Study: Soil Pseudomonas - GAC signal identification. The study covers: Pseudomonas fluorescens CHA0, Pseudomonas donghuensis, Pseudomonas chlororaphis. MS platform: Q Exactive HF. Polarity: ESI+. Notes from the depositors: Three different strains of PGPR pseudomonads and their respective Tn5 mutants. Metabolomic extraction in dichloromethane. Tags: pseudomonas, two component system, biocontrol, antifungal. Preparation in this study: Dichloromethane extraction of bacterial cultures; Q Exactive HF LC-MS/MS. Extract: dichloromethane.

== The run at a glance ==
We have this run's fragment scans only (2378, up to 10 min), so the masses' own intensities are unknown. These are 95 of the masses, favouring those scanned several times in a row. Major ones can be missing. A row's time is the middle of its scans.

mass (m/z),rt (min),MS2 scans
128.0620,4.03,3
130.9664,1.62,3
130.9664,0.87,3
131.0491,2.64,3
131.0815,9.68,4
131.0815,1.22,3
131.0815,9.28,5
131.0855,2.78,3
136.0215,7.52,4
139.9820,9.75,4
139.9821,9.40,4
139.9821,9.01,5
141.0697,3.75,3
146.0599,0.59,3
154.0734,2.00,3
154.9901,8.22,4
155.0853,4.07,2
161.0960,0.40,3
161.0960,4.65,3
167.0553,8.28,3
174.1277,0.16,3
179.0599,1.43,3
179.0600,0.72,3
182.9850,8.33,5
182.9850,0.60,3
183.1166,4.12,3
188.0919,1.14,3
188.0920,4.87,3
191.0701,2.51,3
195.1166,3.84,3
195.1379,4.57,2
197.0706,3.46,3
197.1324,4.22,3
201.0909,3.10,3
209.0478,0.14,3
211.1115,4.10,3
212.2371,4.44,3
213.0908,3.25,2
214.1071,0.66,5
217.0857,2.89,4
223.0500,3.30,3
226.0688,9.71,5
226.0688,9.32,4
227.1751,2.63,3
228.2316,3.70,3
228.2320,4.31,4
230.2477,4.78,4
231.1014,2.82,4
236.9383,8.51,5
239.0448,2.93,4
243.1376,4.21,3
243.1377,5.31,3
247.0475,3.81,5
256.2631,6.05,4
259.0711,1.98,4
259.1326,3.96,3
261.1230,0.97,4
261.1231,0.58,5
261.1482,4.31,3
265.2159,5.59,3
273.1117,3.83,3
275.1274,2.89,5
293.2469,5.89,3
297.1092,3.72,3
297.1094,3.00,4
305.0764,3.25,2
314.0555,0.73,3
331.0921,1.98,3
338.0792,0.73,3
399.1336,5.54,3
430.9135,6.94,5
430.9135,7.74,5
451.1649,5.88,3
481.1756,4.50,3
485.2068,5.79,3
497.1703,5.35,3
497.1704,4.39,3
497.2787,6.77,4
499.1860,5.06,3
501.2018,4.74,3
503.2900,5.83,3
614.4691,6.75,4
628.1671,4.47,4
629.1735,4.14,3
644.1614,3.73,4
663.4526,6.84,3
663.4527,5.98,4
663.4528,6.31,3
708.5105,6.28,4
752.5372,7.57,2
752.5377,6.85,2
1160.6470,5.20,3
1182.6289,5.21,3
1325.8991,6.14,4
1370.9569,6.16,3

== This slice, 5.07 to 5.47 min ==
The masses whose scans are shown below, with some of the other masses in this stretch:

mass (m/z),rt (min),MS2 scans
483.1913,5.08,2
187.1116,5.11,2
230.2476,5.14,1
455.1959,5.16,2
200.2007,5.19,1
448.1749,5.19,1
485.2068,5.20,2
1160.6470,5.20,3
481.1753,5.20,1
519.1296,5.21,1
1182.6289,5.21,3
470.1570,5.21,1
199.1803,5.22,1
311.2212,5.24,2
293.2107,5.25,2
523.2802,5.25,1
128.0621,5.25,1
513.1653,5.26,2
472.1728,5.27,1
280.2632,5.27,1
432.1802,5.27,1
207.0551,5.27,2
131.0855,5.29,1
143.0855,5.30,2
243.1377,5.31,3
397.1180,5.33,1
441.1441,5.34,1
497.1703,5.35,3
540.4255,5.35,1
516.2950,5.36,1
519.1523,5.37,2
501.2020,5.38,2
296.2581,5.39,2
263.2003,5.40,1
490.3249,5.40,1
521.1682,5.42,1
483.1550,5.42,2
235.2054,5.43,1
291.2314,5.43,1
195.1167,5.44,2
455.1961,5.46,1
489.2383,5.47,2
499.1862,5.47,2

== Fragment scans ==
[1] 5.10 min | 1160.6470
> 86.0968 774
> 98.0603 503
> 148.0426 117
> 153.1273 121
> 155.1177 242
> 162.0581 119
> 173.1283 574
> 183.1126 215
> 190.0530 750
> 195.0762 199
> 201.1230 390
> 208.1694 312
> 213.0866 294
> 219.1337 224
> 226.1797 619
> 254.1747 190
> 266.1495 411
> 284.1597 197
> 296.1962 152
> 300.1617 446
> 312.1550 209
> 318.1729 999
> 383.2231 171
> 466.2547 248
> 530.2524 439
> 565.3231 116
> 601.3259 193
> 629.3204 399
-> By mass alone: 173.1283 C8H17N2O2+, 155.1177 C8H15N2O+, 153.1273 C10H17O+, 98.0603 C5H8NO+, 86.0968 C5H12N+. No confident formula. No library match.

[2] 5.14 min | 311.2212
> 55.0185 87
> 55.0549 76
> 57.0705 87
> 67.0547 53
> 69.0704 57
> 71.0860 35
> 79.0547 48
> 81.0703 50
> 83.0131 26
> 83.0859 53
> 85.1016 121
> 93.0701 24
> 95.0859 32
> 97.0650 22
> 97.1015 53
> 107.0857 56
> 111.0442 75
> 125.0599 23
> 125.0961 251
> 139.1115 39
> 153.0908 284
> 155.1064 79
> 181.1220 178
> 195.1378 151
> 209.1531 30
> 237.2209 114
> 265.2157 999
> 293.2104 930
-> Likely formula C18H30O4 ([M+H]+, ion C18H31O4+). (p = 0.98).
Peak formulas, by exact mass:
- 55.0185 = C3H3O+
- 55.0549 = C4H7+
- 57.0705 = C4H9+
- 67.0547 = C5H7+
- 69.0704 = C5H9+
- 79.0547 = C6H7+
- 81.0703 = C6H9+
- 83.0859 = C6H11+
- 85.1016 = C6H13+
- 97.1015 = C7H13+
- 107.0857 = C8H11+
- 111.0442 = C6H7O2+
- 125.0961 = C8H13O+ (loss of C10H18O3)
- 153.0908 = C9H13O2+ (loss of C9H18O2)
- 155.1064 = C9H15O2+ (loss of C9H16O2)
- 181.1220 = C11H17O2+ (loss of C7H14O2)
- 195.1378 = C12H19O2+ (loss of C6H12O2)
- 237.2209 = C16H29O+ (loss of C2H2O3)
- 265.2157 = C17H29O2+ (loss of CH2O2)
- 293.2104 = C18H29O3+ (loss of H2O)

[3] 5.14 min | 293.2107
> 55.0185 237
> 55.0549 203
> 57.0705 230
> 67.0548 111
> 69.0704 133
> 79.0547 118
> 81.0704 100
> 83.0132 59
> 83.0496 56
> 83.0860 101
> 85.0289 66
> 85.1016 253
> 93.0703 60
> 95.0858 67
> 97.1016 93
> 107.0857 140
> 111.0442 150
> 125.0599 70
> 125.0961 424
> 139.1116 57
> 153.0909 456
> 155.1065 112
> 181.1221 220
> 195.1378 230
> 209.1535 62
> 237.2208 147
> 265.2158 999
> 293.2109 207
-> Elutes with scan 2, and together they fit one molecule, C18H30O4, as [M+H]+ there and [M+H-H2O]+ here. That would make the ion C18H29O3+.
Peak formulas, by exact mass:
- 55.0185 = C3H3O+
- 55.0549 = C4H7+
- 57.0705 = C4H9+
- 67.0548 = C5H7+
- 69.0704 = C5H9+
- 79.0547 = C6H7+
- 81.0704 = C6H9+
- 83.0132 = C4H3O2+
- 83.0496 = C5H7O+
- 83.0860 = C6H11+
- 85.0289 = C4H5O2+
- 85.1016 = C6H13+
- 93.0703 = C7H9+
- 95.0858 = C7H11+ (loss of C11H18O3)
- 97.1016 = C7H13+ (loss of C11H16O3)
- 107.0857 = C8H11+ (loss of C10H18O3)
- 111.0442 = C6H7O2+ (loss of C12H22O)
- 125.0599 = C7H9O2+ (loss of C11H20O)
- 125.0961 = C8H13O+ (loss of C10H16O2)
- 139.1116 = C9H15O+ (loss of C9H14O2)
- 153.0909 = C9H13O2+ (loss of C9H16O)
- 155.1065 = C9H15O2+ (loss of C9H14O)
- 181.1221 = C11H17O2+ (loss of C7H12O)
- 195.1378 = C12H19O2+ (loss of C6H10O)
- 209.1535 = C13H21O2+ (loss of C5H8O)
- 237.2208 = C16H29O+ (loss of C2O2)
- 265.2158 = C17H29O2+ (loss of CO)
- 293.2109 = C18H29O3+ precursor

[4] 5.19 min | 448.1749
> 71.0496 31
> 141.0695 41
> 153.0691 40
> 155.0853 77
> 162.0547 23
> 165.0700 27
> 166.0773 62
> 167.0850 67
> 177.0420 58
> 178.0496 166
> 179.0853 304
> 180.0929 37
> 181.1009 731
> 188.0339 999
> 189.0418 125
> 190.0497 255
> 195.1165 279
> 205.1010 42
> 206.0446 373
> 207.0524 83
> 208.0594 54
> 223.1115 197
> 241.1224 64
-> Tentative composition C26H26NO6+. (p = 0.76).
Peak formulas, by exact mass:
- 141.0695 = C11H9+
- 155.0853 = C12H11+
- 167.0850 = C13H11+
- 178.0496 = C9H8NO3+
- 179.0853 = C14H11+
- 181.1009 = C14H13+
- 188.0339 = C10H6NO3+
- 189.0418 = C10H7NO3+•
- 190.0497 = C10H8NO3+
- 195.1165 = C15H15+
- 205.1010 = C16H13+
- 206.0446 = C10H8NO4+
- 223.1115 = C16H15O+
- 241.1224 = C16H17O2+

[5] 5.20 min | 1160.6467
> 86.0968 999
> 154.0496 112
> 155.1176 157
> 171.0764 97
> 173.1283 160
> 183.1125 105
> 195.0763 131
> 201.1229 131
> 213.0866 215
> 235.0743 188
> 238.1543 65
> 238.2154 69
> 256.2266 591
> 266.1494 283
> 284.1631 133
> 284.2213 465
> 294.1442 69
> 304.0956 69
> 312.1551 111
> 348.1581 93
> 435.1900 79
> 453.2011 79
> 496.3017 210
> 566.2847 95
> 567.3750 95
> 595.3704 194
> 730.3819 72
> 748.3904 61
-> By mass alone: 173.1283 C8H17N2O2+, 171.0764 C7H11N2O3+, 155.1176 C8H15N2O+, 154.0496 C7H8NO3+, 86.0968 C5H12N+. No confident formula. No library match.

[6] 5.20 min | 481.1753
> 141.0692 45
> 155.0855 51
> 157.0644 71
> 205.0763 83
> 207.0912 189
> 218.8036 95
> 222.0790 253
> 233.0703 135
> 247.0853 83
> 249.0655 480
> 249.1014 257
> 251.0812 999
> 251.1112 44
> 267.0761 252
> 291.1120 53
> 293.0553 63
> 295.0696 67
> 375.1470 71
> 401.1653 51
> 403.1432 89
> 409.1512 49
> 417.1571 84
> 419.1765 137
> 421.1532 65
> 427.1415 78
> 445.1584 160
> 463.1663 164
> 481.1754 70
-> Tentative composition C29H25N2O5+. (p = 0.57).
Peak formulas, by exact mass:
- 141.0692 = C11H9+
- 155.0855 = C12H11+
- 157.0644 = C11H9O+
- 205.0763 = C14H9N2+
- 207.0912 = C14H11N2+
- 222.0790 = C14H10N2O+•
- 233.0703 = C15H9N2O+
- 249.0655 = C15H9N2O2+
- 251.0812 = C15H11N2O2+
- 267.0761 = C15H11N2O3+
- 293.0553 = C16H9N2O4+ (loss of C13H16O)
- 401.1653 = C28H21N2O+ (loss of CH4O4)
- 419.1765 = C28H23N2O2+ (loss of CH2O3)
- 463.1663 = C29H23N2O4+ (loss of H2O)
- 481.1754 = C29H25N2O5+ precursor

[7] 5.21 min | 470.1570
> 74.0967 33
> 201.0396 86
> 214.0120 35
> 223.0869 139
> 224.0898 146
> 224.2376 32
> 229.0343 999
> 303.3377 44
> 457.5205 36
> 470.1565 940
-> Tentative composition C26H25NNaO6+. Another ion of the same compound would help confirm this. (p = 0.75).
Peak formulas, by exact mass:
- 201.0396 = C8H9O6+
- 224.0898 = C9H15NNaO4+
- 229.0343 = C10H8NNaO4+•
- 470.1565 = C26H25NNaO6+ precursor

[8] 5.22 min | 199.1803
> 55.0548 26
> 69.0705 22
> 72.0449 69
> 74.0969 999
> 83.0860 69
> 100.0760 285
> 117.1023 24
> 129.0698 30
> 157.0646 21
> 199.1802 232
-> Likely formula C11H22N2O ([M+H]+, ion C11H23N2O+). (p = 0.96).
Peak formulas, by exact mass:
- 72.0449 = C3H6NO+ (loss of C8H17N)
- 74.0969 = C4H12N+ (loss of C7H11NO)
- 83.0860 = C6H11+ (loss of C5H12N2O)
- 100.0760 = C5H10NO+ (loss of C6H13N)
- 199.1802 = C11H23N2O+ precursor
Candidates for C11H22N2O [M+H]+, with the chance of each:
- 3-cyclohexyl-1,1-diethylurea, CCN(CC)C(=O)NC1CCCCC1, p=0.20
- something else, p=0.80

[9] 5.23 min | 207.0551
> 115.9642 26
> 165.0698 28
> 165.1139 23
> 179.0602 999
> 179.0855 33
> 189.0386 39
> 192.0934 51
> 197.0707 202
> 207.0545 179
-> [M+H-H2O]+ of C13H8N2O2, probably phenazine-1-carboxylic acid, O=C(O)c1cccc2nc3ccccc3nc12. A better scan would help confirm this. (p = 0.82).
Peak formulas, by exact mass:
- 179.0602 = C12H7N2+ (loss of CO)
- 207.0545 = C13H7N2O+ precursor
Candidates for C13H8N2O2 [M+H-H2O]+, with the chance of each:
- phenazine-1-carboxylic acid, O=C(O)c1cccc2nc3ccccc3nc12, p=0.82
- something else, p=0.18

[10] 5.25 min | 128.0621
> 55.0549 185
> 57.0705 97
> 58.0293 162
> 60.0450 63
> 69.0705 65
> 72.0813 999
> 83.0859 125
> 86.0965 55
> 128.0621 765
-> No confident formula. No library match.

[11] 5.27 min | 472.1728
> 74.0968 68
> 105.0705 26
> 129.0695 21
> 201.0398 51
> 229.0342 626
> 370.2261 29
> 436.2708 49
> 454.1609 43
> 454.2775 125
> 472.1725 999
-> Likely formula C26H27NO6 ([M+Na]+, ion C26H27NNaO6+). Another ion of the same compound would help confirm this. (p = 0.77).
Peak formulas, by exact mass:
- 74.0968 = C4H12N+
- 105.0705 = C8H9+
- 201.0398 = C8H9O6+
- 229.0342 = C10H8NNaO4+•
- 472.1725 = C26H27NNaO6+ precursor

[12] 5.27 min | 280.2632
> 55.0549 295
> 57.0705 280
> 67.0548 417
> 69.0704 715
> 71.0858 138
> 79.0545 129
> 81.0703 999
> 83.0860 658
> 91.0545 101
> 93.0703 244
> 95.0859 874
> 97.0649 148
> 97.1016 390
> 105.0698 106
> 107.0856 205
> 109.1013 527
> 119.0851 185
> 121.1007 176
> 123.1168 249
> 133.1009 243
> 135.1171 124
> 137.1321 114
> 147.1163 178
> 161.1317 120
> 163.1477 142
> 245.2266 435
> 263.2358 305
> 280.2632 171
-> Ion formula C18H34NO+; adduct and structure open. (p = 1.00).
Peak formulas, by exact mass:
- 55.0549 = C4H7+
- 57.0705 = C4H9+
- 67.0548 = C5H7+
- 69.0704 = C5H9+
- 71.0858 = C5H11+
- 79.0545 = C6H7+
- 81.0703 = C6H9+ (loss of C12H25NO)
- 83.0860 = C6H11+ (loss of C12H23NO)
- 91.0545 = C7H7+
- 93.0703 = C7H9+ (loss of C11H25NO)
- 95.0859 = C7H11+ (loss of C11H23NO)
- 97.0649 = C6H9O+ (loss of C12H25N)
- 97.1016 = C7H13+ (loss of C11H21NO)
- 105.0698 = C8H9+
- 107.0856 = C8H11+ (loss of C10H23NO)
- 109.1013 = C8H13+ (loss of C10H21NO)
- 119.0851 = C9H11+
- 121.1007 = C9H13+ (loss of C9H21NO)
- 123.1168 = C9H15+ (loss of C9H19NO)
- 133.1009 = C10H13+
- 135.1171 = C10H15+ (loss of C8H19NO)
- 137.1321 = C10H17+ (loss of C8H17NO)
- 147.1163 = C11H15+
- 163.1477 = C12H19+ (loss of C6H15NO)
- 245.2266 = C18H29+ (loss of H2O + NH3)
- 280.2632 = C18H34NO+ precursor

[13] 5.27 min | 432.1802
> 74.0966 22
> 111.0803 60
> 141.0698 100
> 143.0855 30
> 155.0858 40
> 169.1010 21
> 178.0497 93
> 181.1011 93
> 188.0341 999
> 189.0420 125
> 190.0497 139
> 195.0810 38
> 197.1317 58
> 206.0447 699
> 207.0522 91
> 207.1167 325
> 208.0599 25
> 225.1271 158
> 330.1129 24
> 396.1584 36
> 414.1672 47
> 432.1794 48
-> Ion formula C26H26NO5+; adduct and structure open. Another ion of the same compound would help confirm this. (p = 0.91).
Peak formulas, by exact mass:
- 111.0803 = C7H11O+
- 141.0698 = C11H9+
- 178.0497 = C9H8NO3+
- 181.1011 = C14H13+
- 188.0341 = C10H6NO3+
- 189.0420 = C10H7NO3+•
- 190.0497 = C10H8NO3+
- 197.1317 = C15H17+
- 206.0447 = C10H8NO4+
- 207.1167 = C16H15+
- 225.1271 = C16H17O+
- 432.1794 = C26H26NO5+ precursor

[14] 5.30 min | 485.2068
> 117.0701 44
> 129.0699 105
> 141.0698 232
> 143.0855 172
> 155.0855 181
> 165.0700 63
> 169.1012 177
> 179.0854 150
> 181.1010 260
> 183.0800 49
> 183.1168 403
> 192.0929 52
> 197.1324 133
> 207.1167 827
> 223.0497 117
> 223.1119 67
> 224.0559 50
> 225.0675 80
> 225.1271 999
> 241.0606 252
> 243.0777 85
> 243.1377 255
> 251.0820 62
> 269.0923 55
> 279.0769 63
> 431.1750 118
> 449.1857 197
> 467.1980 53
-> Tentative composition C29H29N2O5+. (p = 0.65).
Peak formulas, by exact mass:
- 117.0701 = C9H9+
- 129.0699 = C10H9+
- 141.0698 = C11H9+
- 143.0855 = C11H11+
- 155.0855 = C12H11+
- 165.0700 = C13H9+
- 169.1012 = C13H13+
- 179.0854 = C14H11+
- 181.1010 = C14H13+
- 183.0800 = C13H11O+
- 183.1168 = C14H15+
- 197.1324 = C15H17+
- 207.1167 = C16H15+
- 223.0497 = C13H7N2O2+
- 223.1119 = C16H15O+
- 225.1271 = C16H17O+
- 241.0606 = C13H9N2O3+
- 243.1377 = C16H19O2+
- 251.0820 = C15H11N2O2+
- 269.0923 = C15H13N2O3+
- 279.0769 = C16H11N2O3+
- 431.1750 = C29H23N2O2+ (loss of 3 H2O)
- 449.1857 = C29H25N2O3+ (loss of 2 H2O)
- 467.1980 = C29H27N2O4+ (loss of H2O)

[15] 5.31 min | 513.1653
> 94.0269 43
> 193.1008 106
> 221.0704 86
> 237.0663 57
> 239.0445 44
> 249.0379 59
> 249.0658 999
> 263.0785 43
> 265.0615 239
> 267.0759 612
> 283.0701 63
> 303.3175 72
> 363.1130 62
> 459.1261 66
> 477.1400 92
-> No confident formula. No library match.

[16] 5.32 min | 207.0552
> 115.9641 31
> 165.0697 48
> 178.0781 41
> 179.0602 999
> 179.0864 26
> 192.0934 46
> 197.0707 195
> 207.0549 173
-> [M+H-H2O]+ of C13H8N2O2, probably phenazine-1-carboxylic acid, O=C(O)c1cccc2nc3ccccc3nc12. A better scan would help confirm this. (p = 0.82).
Peak formulas, by exact mass:
- 179.0602 = C12H7N2+ (loss of CO)
- 207.0549 = C13H7N2O+ precursor
Candidates for C13H8N2O2 [M+H-H2O]+, with the chance of each:
- phenazine-1-carboxylic acid, O=C(O)c1cccc2nc3ccccc3nc12, p=0.82
- something else, p=0.18

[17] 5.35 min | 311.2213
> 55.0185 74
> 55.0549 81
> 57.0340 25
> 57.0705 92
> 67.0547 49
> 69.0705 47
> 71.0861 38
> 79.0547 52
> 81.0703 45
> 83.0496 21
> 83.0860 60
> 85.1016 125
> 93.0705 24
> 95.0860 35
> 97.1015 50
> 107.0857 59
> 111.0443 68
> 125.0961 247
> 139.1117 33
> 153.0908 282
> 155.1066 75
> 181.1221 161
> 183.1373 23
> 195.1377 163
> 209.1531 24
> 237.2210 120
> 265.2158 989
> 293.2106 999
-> Ion formula C18H31O4+; adduct and structure open. (p = 1.00).
Peak formulas, by exact mass:
- 55.0185 = C3H3O+
- 55.0549 = C4H7+
- 57.0705 = C4H9+
- 67.0547 = C5H7+
- 69.0705 = C5H9+
- 79.0547 = C6H7+
- 81.0703 = C6H9+
- 83.0860 = C6H11+
- 85.1016 = C6H13+
- 97.1015 = C7H13+
- 107.0857 = C8H11+
- 111.0443 = C6H7O2+
- 125.0961 = C8H13O+ (loss of C10H18O3)
- 153.0908 = C9H13O2+ (loss of C9H18O2)
- 155.1066 = C9H15O2+ (loss of C9H16O2)
- 181.1221 = C11H17O2+ (loss of C7H14O2)
- 195.1377 = C12H19O2+ (loss of C6H12O2)
- 237.2210 = C16H29O+ (loss of C2H2O3)
- 265.2158 = C17H29O2+ (loss of CH2O2)
- 293.2106 = C18H29O3+ (loss of H2O)

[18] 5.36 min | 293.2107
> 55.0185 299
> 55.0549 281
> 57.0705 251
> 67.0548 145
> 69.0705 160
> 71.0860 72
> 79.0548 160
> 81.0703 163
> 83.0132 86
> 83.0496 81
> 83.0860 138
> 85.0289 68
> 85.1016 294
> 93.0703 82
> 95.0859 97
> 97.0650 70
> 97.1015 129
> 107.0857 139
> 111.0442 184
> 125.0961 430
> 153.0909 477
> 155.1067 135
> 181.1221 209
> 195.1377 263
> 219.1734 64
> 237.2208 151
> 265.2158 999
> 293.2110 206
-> This mass peaks at the same time as that of scan 2, and the two masses fit one molecule, C18H30O4, as [M+H]+ there and [M+H-H2O]+ here. So this ion is probably C18H29O3+.
Peak formulas, by exact mass:
- 55.0185 = C3H3O+
- 55.0549 = C4H7+
- 57.0705 = C4H9+
- 67.0548 = C5H7+
- 69.0705 = C5H9+
- 71.0860 = C5H11+
- 79.0548 = C6H7+
- 81.0703 = C6H9+
- 83.0132 = C4H3O2+
- 83.0496 = C5H7O+
- 83.0860 = C6H11+
- 85.0289 = C4H5O2+
- 85.1016 = C6H13+
- 93.0703 = C7H9+
- 95.0859 = C7H11+ (loss of C11H18O3)
- 97.0650 = C6H9O+ (loss of C12H20O2)
- 97.1015 = C7H13+ (loss of C11H16O3)
- 107.0857 = C8H11+ (loss of C10H18O3)
- 111.0442 = C6H7O2+ (loss of C12H22O)
- 125.0961 = C8H13O+ (loss of C10H16O2)
- 153.0909 = C9H13O2+ (loss of C9H16O)
- 155.1067 = C9H15O2+ (loss of C9H14O)
- 181.1221 = C11H17O2+ (loss of C7H12O)
- 195.1377 = C12H19O2+ (loss of C6H10O)
- 237.2208 = C16H29O+ (loss of C2O2)
- 265.2158 = C17H29O2+ (loss of CO)
- 293.2110 = C18H29O3+ precursor

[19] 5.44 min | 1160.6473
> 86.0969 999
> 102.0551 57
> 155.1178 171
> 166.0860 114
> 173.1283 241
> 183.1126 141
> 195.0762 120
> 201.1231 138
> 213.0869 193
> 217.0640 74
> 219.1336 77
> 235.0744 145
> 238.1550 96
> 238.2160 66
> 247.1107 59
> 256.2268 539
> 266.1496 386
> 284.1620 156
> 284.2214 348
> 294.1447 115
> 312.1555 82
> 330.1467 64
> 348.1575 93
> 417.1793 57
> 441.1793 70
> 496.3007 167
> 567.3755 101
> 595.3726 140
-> By mass alone: 173.1283 C8H17N2O2+, 155.1178 C8H15N2O+, 102.0551 C4H8NO2+, 86.0969 C5H12N+. No confident formula. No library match.

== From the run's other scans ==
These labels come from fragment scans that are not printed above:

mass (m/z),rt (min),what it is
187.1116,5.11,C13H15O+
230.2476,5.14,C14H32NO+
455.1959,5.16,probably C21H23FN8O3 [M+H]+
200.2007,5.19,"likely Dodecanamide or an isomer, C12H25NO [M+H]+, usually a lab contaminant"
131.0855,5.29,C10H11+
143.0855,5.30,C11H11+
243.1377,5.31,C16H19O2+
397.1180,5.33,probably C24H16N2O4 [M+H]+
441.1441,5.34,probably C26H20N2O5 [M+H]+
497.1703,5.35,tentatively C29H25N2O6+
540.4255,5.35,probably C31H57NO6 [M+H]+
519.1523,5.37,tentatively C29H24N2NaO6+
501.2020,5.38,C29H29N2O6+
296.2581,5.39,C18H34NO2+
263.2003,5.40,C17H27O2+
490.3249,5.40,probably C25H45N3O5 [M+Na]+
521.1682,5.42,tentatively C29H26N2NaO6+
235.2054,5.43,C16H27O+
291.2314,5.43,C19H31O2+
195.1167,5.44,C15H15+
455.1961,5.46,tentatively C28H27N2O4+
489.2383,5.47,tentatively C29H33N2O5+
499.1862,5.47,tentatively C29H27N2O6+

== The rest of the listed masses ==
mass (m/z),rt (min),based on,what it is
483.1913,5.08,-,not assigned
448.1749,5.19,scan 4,tentatively C26H26NO6+
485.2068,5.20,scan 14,tentatively C29H29N2O5+
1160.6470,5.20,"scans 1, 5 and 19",not assigned
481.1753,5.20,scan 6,tentatively C29H25N2O5+
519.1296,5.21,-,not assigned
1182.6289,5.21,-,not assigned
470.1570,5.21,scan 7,tentatively C26H25NNaO6+
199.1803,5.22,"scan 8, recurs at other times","probably C11H22N2O [M+H]+ (perhaps background, or a peak's tail)"
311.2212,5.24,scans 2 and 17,probably C18H30O4 [M+H]+
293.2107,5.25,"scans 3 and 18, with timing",probably [M+H-H2O]+ of the molecule that gives 311.2212 (C18H30O4)
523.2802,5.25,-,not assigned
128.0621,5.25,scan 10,not assigned
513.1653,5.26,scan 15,not assigned
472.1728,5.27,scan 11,probably C26H27NO6 [M+Na]+
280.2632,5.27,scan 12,C18H34NO+
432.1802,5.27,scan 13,probably C26H26NO5+
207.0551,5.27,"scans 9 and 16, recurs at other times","likely phenazine-1-carboxylic acid, C13H8N2O2 [M+H-H2O]+ (perhaps background, or a peak's tail)"
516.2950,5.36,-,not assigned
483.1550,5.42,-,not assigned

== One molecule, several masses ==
- At 5.24 min, 2 masses probably come from one molecule, C18H30O4: 311.2212 [M+H]+ and 293.2107 [M+H-H2O]+.